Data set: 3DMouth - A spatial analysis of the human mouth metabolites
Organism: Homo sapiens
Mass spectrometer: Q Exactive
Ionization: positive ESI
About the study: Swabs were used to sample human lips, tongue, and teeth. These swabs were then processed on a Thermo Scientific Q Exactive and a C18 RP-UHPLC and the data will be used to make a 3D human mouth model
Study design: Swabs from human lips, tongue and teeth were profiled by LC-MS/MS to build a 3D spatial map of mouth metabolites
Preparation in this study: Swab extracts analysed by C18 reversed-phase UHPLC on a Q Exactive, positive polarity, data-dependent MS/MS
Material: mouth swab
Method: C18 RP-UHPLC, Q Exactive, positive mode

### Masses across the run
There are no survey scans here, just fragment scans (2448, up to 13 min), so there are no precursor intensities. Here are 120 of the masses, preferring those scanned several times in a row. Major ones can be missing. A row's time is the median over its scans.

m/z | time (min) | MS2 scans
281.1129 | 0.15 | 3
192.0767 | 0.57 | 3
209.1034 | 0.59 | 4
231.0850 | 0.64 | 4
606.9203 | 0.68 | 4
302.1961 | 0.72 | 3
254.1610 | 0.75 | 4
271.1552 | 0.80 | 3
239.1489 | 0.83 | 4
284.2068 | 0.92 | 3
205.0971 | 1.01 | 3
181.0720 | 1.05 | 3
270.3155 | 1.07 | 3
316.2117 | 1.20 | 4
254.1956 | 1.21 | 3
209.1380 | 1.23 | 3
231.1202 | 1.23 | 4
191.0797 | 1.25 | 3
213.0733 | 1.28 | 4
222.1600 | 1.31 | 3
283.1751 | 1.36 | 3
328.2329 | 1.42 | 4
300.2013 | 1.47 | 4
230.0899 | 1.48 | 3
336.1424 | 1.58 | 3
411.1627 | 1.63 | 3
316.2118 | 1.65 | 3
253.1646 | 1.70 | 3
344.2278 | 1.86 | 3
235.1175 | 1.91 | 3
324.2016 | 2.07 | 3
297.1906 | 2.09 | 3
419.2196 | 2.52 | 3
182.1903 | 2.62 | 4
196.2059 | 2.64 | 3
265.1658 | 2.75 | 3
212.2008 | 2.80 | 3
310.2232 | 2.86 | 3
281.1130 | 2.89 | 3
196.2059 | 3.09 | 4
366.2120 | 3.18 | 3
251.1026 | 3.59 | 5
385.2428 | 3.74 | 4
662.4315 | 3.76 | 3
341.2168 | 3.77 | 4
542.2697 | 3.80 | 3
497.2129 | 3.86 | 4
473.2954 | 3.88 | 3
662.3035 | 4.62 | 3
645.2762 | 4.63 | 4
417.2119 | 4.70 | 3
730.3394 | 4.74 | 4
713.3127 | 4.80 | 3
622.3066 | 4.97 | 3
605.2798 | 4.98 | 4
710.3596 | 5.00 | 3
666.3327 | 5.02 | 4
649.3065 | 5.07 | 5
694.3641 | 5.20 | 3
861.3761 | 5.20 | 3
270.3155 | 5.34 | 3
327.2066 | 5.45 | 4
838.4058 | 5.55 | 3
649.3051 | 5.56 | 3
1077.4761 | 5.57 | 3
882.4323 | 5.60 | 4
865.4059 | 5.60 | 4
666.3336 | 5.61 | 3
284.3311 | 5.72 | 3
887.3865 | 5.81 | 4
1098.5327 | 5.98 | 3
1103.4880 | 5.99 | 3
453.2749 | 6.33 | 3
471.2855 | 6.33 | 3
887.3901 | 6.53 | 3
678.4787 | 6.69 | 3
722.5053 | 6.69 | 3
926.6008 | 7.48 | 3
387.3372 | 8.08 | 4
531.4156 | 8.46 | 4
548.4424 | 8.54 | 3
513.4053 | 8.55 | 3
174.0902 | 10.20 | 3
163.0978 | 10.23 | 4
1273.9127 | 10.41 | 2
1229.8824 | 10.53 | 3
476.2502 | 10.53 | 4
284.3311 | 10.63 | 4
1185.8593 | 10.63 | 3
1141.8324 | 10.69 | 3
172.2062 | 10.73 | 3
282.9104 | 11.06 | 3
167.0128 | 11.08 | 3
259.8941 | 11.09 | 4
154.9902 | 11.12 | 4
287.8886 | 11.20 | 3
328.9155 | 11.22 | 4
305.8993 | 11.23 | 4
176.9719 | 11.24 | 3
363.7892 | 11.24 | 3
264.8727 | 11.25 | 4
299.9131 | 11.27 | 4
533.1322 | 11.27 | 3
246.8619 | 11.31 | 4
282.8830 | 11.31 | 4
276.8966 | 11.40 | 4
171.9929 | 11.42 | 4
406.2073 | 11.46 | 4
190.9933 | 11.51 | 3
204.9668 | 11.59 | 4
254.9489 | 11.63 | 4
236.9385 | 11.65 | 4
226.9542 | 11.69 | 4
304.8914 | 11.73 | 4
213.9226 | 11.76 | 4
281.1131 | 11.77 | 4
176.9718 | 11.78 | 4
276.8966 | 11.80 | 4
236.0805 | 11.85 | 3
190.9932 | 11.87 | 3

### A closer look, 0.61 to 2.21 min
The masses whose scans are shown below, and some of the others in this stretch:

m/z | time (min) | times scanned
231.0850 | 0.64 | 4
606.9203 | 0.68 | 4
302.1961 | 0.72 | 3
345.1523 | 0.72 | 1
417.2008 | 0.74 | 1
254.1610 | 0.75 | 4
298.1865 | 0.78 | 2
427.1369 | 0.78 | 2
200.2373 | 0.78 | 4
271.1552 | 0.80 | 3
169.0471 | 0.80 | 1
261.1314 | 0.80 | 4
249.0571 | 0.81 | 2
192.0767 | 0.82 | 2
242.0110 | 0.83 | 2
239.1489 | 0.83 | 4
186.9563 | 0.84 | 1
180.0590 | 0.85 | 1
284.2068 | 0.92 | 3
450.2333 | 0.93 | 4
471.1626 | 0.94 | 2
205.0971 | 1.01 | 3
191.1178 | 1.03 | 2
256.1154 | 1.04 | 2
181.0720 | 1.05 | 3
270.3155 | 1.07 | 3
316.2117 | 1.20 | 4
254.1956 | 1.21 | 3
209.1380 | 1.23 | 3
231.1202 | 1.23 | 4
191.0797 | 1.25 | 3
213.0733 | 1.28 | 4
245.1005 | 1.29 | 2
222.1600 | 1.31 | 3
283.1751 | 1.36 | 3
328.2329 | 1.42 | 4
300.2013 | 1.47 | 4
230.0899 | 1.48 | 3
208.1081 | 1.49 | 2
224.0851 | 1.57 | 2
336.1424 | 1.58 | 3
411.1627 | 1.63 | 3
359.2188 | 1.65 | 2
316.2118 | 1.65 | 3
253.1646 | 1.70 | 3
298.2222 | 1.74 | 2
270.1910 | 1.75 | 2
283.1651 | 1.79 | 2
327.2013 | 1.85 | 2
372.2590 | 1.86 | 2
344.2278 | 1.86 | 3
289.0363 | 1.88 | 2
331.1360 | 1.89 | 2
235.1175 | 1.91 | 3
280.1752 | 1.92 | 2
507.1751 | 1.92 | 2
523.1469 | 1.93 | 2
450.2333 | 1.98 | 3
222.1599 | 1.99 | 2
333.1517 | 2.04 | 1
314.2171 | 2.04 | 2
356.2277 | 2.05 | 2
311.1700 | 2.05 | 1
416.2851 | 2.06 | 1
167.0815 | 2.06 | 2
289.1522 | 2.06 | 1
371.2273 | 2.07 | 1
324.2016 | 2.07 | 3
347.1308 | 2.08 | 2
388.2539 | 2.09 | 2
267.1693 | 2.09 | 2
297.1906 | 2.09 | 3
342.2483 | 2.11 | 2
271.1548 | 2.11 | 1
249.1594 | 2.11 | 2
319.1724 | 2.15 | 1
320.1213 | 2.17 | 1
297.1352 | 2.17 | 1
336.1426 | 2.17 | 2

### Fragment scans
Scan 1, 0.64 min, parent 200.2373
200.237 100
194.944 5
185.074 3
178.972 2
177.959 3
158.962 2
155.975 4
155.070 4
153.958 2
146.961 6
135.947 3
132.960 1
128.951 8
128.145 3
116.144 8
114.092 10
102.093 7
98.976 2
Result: Tentative composition C13H30N+. This scan alone may not settle the call.

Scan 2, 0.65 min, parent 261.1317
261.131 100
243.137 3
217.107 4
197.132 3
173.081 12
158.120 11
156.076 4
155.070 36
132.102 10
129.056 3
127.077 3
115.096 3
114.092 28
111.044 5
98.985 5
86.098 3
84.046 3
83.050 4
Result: Likely formula C10H22O6 ([M+Na]+, ion C10H22NaO6+). Another ion of the same compound would help confirm this.
Peak formulas, by exact mass: 83.050 = C5H7O+; 111.044 = C6H7O2+; 261.131 = C10H22NaO6+ (precursor)

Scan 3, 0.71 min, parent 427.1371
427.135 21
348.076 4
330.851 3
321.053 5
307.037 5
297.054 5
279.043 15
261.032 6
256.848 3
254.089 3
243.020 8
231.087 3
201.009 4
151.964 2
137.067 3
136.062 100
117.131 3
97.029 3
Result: Tentative composition C18H28KO9+. Another ion of the same compound would help confirm this. Some main peaks are unassigned, so the spectrum may be mixed.

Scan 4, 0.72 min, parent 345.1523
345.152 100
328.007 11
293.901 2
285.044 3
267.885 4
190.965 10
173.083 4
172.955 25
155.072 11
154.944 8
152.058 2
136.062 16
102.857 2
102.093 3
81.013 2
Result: Tentative composition C14H26NaO8+. Another ion of the same compound would help confirm this.

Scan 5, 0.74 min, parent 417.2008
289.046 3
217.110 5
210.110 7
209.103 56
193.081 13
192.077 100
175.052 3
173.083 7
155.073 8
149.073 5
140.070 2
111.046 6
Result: Tentative composition C18H25N8O4+. Another ion of the same compound would help confirm this.
Peak formulas, by exact mass: 192.077 = C9H10N3O2+; 209.103 = C9H13N4O2+; 210.110 = C7H12N7O+

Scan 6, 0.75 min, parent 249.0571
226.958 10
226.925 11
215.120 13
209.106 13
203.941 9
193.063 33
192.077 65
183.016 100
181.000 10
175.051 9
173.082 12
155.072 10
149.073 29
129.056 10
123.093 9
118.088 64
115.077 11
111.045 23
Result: Probably not a sample metabolite as such: calcium adduct ion, CaC7H17N2O3S+.

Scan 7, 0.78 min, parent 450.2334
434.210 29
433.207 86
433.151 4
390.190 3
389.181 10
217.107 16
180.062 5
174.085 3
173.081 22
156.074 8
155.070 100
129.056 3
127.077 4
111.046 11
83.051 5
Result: Likely 1,4,7,14,17,20-hexaoxacyclohexacosane-8,13,21,26-tetrone, O=C1CCCCC(=O)OCCOCCOC(=O)CCCCC(=O)OCCOCCO1 (C20H32O10, [M+NH4]+).
Peak formulas, by exact mass: 217.107 = C10H17O5+; 389.181 = C18H29O9+ (C2H7NO lost); 433.207 = C20H33O10+ (NH3 lost)
Ranked candidates for C20H32O10 [M+NH4]+: 1,4,7,14,17,20-hexaoxacyclohexacosane-8,13,21,26-tetrone, O=C1CCCCC(=O)OCCOCCOC(=O)CCCCC(=O)OCCOCCO1 0.74; something else 0.26

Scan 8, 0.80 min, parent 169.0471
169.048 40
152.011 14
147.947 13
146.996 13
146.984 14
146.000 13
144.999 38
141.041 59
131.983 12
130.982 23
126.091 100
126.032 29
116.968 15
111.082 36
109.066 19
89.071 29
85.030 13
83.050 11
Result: Tentative composition C6H10NaO4+. This scan alone may not settle the call. Some main peaks are unassigned, so the spectrum may be mixed.

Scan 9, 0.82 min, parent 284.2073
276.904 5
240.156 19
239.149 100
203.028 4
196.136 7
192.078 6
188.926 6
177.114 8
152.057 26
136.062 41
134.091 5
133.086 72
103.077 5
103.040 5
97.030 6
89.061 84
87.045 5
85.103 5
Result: Tentative composition C12H30NO6+. Likely class: Organooxygen compounds. This scan alone may not settle the call.
Peak formulas, by exact mass: 97.030 = C5H5O2+; 103.040 = C4H7O3+; 133.086 = C6H13O3+; 152.057 = C4H10NO5+; 239.149 = C10H23O6+ (C2H7N lost)

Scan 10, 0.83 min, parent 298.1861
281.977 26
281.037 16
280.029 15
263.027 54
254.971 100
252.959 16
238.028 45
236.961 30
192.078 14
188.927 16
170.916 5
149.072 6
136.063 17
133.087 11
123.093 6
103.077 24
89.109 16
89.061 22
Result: Likely formula C12H24O7 ([M+NH4]+, ion C12H28NO7+). Some main peaks are unassigned, so the spectrum may be mixed.

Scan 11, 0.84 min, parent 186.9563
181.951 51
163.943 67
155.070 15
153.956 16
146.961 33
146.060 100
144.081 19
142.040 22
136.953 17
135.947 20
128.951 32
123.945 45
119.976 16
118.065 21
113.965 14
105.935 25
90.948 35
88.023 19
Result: Reads as inorganic or metal-containing ion.

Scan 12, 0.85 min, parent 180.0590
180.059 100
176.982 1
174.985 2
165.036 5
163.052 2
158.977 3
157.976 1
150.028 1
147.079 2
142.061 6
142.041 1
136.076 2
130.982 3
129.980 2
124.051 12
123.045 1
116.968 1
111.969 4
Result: No confident formula. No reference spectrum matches.

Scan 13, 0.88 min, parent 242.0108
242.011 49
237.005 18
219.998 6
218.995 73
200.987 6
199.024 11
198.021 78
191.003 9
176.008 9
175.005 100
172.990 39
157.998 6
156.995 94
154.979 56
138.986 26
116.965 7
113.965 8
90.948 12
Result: Probably not a sample metabolite as such: iron adduct ion, FeC8H12NO4+.

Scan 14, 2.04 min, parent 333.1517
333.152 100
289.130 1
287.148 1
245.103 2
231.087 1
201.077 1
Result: Tentative composition C13H26NaO8+.
Peak formulas, by exact mass: 231.087 = C10H15O6+; 245.103 = C11H17O6+; 287.148 = C12H24NaO6+ (CH2O2 lost); 333.152 = C13H26NaO8+ (precursor)

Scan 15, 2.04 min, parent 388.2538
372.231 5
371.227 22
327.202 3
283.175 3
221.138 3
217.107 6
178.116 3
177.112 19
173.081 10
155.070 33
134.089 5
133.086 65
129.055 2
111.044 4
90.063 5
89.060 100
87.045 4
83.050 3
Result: Tentatively Octaethylene glycol, OCCOCCOCCOCCOCCOCCOCCOCCO (C16H34O9, [M+NH4]+).
Peak formulas, by exact mass: 87.045 = C4H7O2+; 89.060 = C4H9O2+; 111.044 = C6H7O2+; 133.086 = C6H13O3+; 177.112 = C8H17O4+; 371.227 = C16H35O9+ (NH3 lost)
Ranked candidates for C16H34O9 [M+NH4]+: Octaethylene glycol, OCCOCCOCCOCCOCCOCCOCCOCCO 0.54; something else 0.46

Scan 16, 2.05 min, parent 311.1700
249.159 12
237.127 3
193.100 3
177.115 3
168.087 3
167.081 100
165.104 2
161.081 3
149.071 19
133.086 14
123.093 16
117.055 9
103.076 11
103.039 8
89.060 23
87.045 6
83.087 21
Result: Tentative composition C13H27O8+. Some main peaks are unassigned, so the spectrum may be mixed.

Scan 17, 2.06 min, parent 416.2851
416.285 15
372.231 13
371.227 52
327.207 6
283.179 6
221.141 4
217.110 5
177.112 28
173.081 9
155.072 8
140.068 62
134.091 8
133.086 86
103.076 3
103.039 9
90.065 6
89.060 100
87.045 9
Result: Likely formula C18H38O9 ([M+NH4]+, ion C18H42NO9+). Likely class: Organooxygen compounds. This scan alone may not settle the call.
Peak formulas, by exact mass: 87.045 = C4H7O2+; 89.060 = C4H9O2+; 103.039 = C4H7O3+; 133.086 = C6H13O3+; 177.112 = C8H17O4+; 371.227 = C16H35O9+ (C2H7N lost); 416.285 = C18H42NO9+ (precursor)
Ranked candidates for C18H38O9 [M+NH4]+: 3,6,9,12,15,18,21,24-octaoxahexacosan-1-ol, CCOCCOCCOCCOCCOCCOCCOCCOCCO 0.30; something else 0.70

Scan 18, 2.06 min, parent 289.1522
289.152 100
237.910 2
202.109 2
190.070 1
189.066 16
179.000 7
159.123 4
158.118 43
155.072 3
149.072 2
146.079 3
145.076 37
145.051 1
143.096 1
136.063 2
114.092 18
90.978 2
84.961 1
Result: Tentative composition C14H22N2NaO3+. Another ion of the same compound would help confirm this.
Peak formulas, by exact mass: 114.092 = C6H12NO+ (C8H10NNaO2 lost); 145.076 = C9H9N2+; 158.118 = C8H16NO2+ (C6H6NNaO lost); 289.152 = C14H22N2NaO3+ (precursor)

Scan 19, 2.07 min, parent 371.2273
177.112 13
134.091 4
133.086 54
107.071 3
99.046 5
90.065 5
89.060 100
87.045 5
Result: Comes out with scan 15, and together they fit one molecule, C16H34O9, as [M+NH4]+ there and [M+H]+ here. Best structure, with high confidence: Octaethylene glycol, OCCOCCOCCOCCOCCOCCOCCOCCO (C16H34O9, [M+H]+). Likely class: Organooxygen compounds.
Peak formulas, by exact mass: 89.060 = C4H9O2+ (piece *CCOCCO); 133.086 = C6H13O3+ (piece *CCOCCOCCO); 177.112 = C8H17O4+ (piece *CCOCCOCCOCCO)
Ranked candidates for C16H34O9 [M+H]+: Octaethylene glycol, OCCOCCOCCOCCOCCOCCOCCOCCO 0.92; something else 0.08

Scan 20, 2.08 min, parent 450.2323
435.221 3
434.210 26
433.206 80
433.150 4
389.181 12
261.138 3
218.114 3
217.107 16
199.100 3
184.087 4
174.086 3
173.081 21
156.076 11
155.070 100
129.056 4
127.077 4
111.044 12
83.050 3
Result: Likely 1,4,7,14,17,20-hexaoxacyclohexacosane-8,13,21,26-tetrone, O=C1CCCCC(=O)OCCOCCOC(=O)CCCCC(=O)OCCOCCO1 (C20H32O10, [M+NH4]+). Likely class: Carboxylic acids and derivatives.
Peak formulas, by exact mass: 111.044 = C6H7O2+; 217.107 = C10H17O5+; 389.181 = C18H29O9+ (C2H7NO lost); 433.206 = C20H33O10+ (NH3 lost)
Ranked candidates for C20H32O10 [M+NH4]+: 1,4,7,14,17,20-hexaoxacyclohexacosane-8,13,21,26-tetrone, O=C1CCCCC(=O)OCCOCCOC(=O)CCCCC(=O)OCCOCCO1 0.74; something else 0.26

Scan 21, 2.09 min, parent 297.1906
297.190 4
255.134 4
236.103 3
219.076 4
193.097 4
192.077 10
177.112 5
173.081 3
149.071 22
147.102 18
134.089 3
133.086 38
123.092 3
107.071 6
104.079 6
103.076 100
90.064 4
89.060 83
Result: Tentatively hexaethylene glycol monomethyl ether, COCCOCCOCCOCCOCCOCCO or a related isomer (C13H28O7, [M+H]+). Likely class: Organooxygen compounds.
Peak formulas, by exact mass: 89.060 = C4H9O2+; 103.076 = C5H11O2+ (C8H18O5 lost); 107.071 = C4H11O3+ (C9H18O4 lost); 133.086 = C6H13O3+ (C7H16O4 lost); 147.102 = C7H15O3+ (C6H14O4 lost); 177.112 = C8H17O4+ (C5H12O3 lost); 297.190 = C13H29O7+ (precursor)
Ranked candidates for C13H28O7 [M+H]+: hexaethylene glycol monomethyl ether, COCCOCCOCCOCCOCCOCCO 0.45; something else 0.55

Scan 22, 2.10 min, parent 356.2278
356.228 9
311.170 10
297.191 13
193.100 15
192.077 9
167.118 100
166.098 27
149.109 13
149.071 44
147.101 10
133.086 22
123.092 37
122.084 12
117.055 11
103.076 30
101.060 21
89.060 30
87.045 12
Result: Precursor loses C2H7N to 311.170. By mass alone: 166.098 C8H12N3O+, 123.092 C7H11N2+, 117.055 C5H9O3+, 89.060 C4H9O2+. No confident formula. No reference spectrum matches.

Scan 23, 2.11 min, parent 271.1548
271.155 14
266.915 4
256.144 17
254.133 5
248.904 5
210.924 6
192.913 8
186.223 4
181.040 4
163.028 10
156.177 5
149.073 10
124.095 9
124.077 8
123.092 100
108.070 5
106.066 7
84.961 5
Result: Tentative composition C15H19N4O+.
Peak formulas, by exact mass: 106.066 = C7H8N+ (C8H11N3O lost); 123.092 = C7H11N2+ (C8H8N2O lost); 271.155 = C15H19N4O+ (precursor)
Ranked candidates for C15H18N4O [M+H]+: 1,3-bis(5-amino-2-methylphenyl)urea, Cc1ccc(N)cc1NC(=O)Nc1cc(N)ccc1C 0.23; 1,3-bis(3-amino-4-methylphenyl)urea, Cc1ccc(NC(=O)Nc2ccc(C)c(N)c2)cc1N 0.07; something else 0.70

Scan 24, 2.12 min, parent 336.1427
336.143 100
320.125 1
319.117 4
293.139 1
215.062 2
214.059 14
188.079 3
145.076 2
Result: Likely formula C16H19N5O2 ([M+Na]+, ion C16H19N5NaO2+).
Peak formulas, by exact mass: 145.076 = C9H9N2+ (C7H10N3NaO2 lost); 188.079 = C8H11N3NaO+ (C8H8N2O lost); 214.059 = C9H9N3NaO2+ (C7H10N2 lost); 293.139 = C15H18N4NaO+ (HNCO lost); 319.117 = C16H16N4NaO2+ (NH3 lost); 336.143 = C16H19N5NaO2+ (precursor)

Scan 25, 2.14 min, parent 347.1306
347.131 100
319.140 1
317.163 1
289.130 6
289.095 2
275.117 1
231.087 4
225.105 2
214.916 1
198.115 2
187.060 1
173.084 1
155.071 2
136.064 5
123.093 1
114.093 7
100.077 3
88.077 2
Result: Tentative composition C13H24NaO9+. Another ion of the same compound would help confirm this.

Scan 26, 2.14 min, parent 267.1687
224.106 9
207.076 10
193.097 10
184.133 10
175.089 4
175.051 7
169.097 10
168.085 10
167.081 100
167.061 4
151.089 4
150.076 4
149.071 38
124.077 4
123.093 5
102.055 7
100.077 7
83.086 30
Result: Tentative composition C14H23N2O3+.
Peak formulas, by exact mass: 83.086 = C6H11+ (C8H12N2O3 lost); 102.055 = C4H8NO2+ (C10H15NO lost); 149.071 = C8H9N2O+ (C6H14O2 lost); 167.081 = C8H11N2O2+ (C6H12O lost); 169.097 = C8H13N2O2+ (C6H10O lost); 184.133 = C10H18NO2+ (C4H5NO lost); 193.097 = C10H13N2O2+ (C4H10O lost)

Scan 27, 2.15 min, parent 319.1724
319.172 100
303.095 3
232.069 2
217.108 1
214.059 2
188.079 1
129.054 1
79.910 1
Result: Appears at about the same time as scan 21, and together they fit one molecule, C13H28O7, as [M+H]+ there and [M+Na]+ here. That would make the ion C13H28NaO7+.

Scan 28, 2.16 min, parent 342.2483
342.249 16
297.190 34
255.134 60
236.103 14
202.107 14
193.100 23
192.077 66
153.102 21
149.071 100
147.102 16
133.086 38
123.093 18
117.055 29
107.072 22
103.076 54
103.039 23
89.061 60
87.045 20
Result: Tentative composition C15H36NO7+. This scan alone may not settle the call.

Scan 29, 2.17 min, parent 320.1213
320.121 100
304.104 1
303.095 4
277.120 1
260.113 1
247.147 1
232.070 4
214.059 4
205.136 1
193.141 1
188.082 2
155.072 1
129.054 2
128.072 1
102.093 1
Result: Likely formula C13H19N3O5 ([M+Na]+, ion C13H19N3NaO5+).
Peak formulas, by exact mass: 102.093 = C5H12NO+; 129.054 = C6H9O3+ (C7H10N3NaO2 lost); 188.082 = C10H10N3O+; 214.059 = C9H9N3NaO2+ (C4H10O3 lost); 232.070 = C9H11N3NaO3+ (C4H8O2 lost); 260.113 = C12H17N2NaO3+•; 303.095 = C13H16N2NaO5+ (NH3 lost); 304.104 = C13H17N2NaO5+•; 320.121 = C13H19N3NaO5+ (precursor)

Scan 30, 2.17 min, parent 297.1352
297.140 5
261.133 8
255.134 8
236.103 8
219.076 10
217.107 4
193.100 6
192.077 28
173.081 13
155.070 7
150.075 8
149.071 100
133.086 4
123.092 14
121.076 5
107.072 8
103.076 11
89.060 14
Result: Tentative composition C16H17N4O2+. Another ion of the same compound would help confirm this.
Peak formulas, by exact mass: 103.076 = C5H11O2+ (C11H6N4 lost); 121.076 = C7H9N2+ (C9H8N2O2 lost); 123.092 = C7H11N2+ (C9H6N2O2 lost); 149.071 = C8H9N2O+ (C8H8N2O lost); 192.077 = C9H10N3O2+ (C7H7N lost)

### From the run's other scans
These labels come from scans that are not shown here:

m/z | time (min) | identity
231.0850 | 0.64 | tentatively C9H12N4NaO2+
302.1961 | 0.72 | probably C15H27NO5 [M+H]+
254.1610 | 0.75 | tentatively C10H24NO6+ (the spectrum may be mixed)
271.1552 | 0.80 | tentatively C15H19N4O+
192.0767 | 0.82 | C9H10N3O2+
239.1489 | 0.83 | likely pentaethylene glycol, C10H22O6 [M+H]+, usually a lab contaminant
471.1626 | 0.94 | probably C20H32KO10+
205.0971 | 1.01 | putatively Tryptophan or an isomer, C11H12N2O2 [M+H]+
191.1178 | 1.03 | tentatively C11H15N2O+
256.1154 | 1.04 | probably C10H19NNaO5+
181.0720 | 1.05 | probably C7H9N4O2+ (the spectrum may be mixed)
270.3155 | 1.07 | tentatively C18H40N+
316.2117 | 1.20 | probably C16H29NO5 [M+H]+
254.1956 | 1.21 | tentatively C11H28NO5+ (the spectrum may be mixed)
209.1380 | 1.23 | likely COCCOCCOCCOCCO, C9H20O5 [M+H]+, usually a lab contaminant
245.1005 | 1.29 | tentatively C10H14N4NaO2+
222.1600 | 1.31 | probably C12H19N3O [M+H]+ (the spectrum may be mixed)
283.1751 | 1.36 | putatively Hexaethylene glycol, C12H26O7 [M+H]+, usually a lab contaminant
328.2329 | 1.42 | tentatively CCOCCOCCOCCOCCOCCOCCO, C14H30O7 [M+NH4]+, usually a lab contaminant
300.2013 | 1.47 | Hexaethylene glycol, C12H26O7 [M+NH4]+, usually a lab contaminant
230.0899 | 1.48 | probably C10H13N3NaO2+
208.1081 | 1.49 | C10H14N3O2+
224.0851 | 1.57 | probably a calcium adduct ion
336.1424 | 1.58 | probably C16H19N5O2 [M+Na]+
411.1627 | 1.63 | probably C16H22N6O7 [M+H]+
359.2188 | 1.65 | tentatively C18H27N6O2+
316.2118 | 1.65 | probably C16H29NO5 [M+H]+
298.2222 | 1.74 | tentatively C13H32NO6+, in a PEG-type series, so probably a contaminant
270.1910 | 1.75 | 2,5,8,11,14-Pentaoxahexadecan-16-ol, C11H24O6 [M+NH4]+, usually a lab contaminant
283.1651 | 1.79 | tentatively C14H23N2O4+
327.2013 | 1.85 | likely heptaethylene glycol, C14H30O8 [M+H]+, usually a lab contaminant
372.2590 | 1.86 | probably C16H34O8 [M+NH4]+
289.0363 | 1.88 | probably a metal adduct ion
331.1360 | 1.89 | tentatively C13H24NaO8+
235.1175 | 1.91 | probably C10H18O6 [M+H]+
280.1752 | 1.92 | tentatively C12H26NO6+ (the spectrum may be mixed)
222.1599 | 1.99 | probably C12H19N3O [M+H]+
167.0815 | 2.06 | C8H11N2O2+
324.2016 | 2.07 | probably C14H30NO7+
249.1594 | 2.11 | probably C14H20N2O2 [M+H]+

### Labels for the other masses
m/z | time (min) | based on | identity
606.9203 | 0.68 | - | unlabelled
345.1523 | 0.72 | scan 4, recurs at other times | tentatively C14H26NaO8+ (perhaps background, or a peak's tail)
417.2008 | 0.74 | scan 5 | tentatively C18H25N8O4+
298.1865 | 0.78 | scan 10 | probably C12H24O7 [M+NH4]+ (the spectrum may be mixed)
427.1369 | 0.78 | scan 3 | tentatively C18H28KO9+ (the spectrum may be mixed)
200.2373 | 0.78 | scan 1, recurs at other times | tentatively C13H30N+ (perhaps background, or a peak's tail)
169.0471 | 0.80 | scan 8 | tentatively C6H10NaO4+ (the spectrum may be mixed)
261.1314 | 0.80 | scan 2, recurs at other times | probably C10H22O6 [M+Na]+ (perhaps background, or a peak's tail)
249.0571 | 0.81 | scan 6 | probably a calcium adduct ion
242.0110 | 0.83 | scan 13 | probably an iron adduct ion
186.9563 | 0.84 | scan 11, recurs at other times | probably an inorganic or metal-containing ion (perhaps background, or a peak's tail)
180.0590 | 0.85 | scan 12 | unlabelled
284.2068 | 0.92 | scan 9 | tentatively C12H30NO6+
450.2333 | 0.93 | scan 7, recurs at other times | likely 1,4,7,14,17,20-hexaoxacyclohexacosane-8,13,21,26-tetrone, C20H32O10 [M+NH4]+, usually a lab contaminant (perhaps background, or a peak's tail)
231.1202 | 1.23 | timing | probably [M+Na]+ of the molecule that gives 209.1380 (likely COCCOCCOCCOCCO), usually a lab contaminant
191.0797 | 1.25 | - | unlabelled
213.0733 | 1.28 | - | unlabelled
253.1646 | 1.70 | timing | probably [M+H]+ of the molecule that gives 270.1910 (2,5,8,11,14-Pentaoxahexadecan-16-ol), usually a lab contaminant
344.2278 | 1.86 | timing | probably [M+NH4]+ of the molecule that gives 327.2013 (likely heptaethylene glycol), usually a lab contaminant
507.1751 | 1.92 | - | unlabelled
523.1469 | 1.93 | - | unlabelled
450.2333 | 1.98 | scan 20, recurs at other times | likely 1,4,7,14,17,20-hexaoxacyclohexacosane-8,13,21,26-tetrone, C20H32O10 [M+NH4]+, usually a lab contaminant (perhaps background, or a peak's tail)
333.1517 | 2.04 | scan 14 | tentatively C13H26NaO8+
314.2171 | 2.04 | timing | probably [M+NH4]+ of the molecule that gives 297.1906 (tentatively hexaethylene glycol monomethyl ether or an isomer), usually a lab contaminant
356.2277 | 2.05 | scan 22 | unlabelled
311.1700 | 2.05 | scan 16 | tentatively C13H27O8+ (the spectrum may be mixed)
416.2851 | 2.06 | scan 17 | probably C18H38O9 [M+NH4]+
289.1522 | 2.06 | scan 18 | tentatively C14H22N2NaO3+
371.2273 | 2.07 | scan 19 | Octaethylene glycol, C16H34O9 [M+H]+, usually a lab contaminant
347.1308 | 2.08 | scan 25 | tentatively C13H24NaO9+
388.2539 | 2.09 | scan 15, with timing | probably [M+NH4]+ of the molecule that gives 371.2273 (Octaethylene glycol), usually a lab contaminant
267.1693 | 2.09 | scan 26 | tentatively C14H23N2O3+
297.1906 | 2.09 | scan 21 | tentatively hexaethylene glycol monomethyl ether or an isomer, C13H28O7 [M+H]+, usually a lab contaminant
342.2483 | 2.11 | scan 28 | tentatively C15H36NO7+, in a PEG-type series, so probably a contaminant
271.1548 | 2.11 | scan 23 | tentatively C15H19N4O+
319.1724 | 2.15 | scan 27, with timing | probably [M+Na]+ of the molecule that gives 297.1906 (tentatively hexaethylene glycol monomethyl ether or an isomer), usually a lab contaminant
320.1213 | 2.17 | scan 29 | probably C13H19N3O5 [M+Na]+
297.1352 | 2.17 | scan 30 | tentatively C16H17N4O2+
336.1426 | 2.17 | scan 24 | probably C16H19N5O2 [M+Na]+

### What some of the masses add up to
- At 1.23 min, 2 masses probably come from one molecule, likely COCCOCCOCCOCCO (C9H20O5), usually a lab contaminant: 209.1380 [M+H]+ and 231.1202 [M+Na]+.
- At 1.75 min, 2 masses probably come from one molecule, 2,5,8,11,14-Pentaoxahexadecan-16-ol (C11H24O6), usually a lab contaminant: 270.1910 [M+NH4]+ and 253.1646 [M+H]+.
- At 1.85 min, 2 masses probably come from one molecule, likely heptaethylene glycol (C14H30O8), usually a lab contaminant: 327.2013 [M+H]+ and 344.2278 [M+NH4]+.
- At 2.07 min, 2 masses probably come from one molecule, Octaethylene glycol (C16H34O9), usually a lab contaminant: 371.2273 [M+H]+ and 388.2539 [M+NH4]+.
- At 2.09 min, 3 masses probably come from one molecule, tentatively hexaethylene glycol monomethyl ether or an isomer (C13H28O7), usually a lab contaminant: 297.1906 [M+H]+, 319.1724 [M+Na]+ and 314.2171 [M+NH4]+.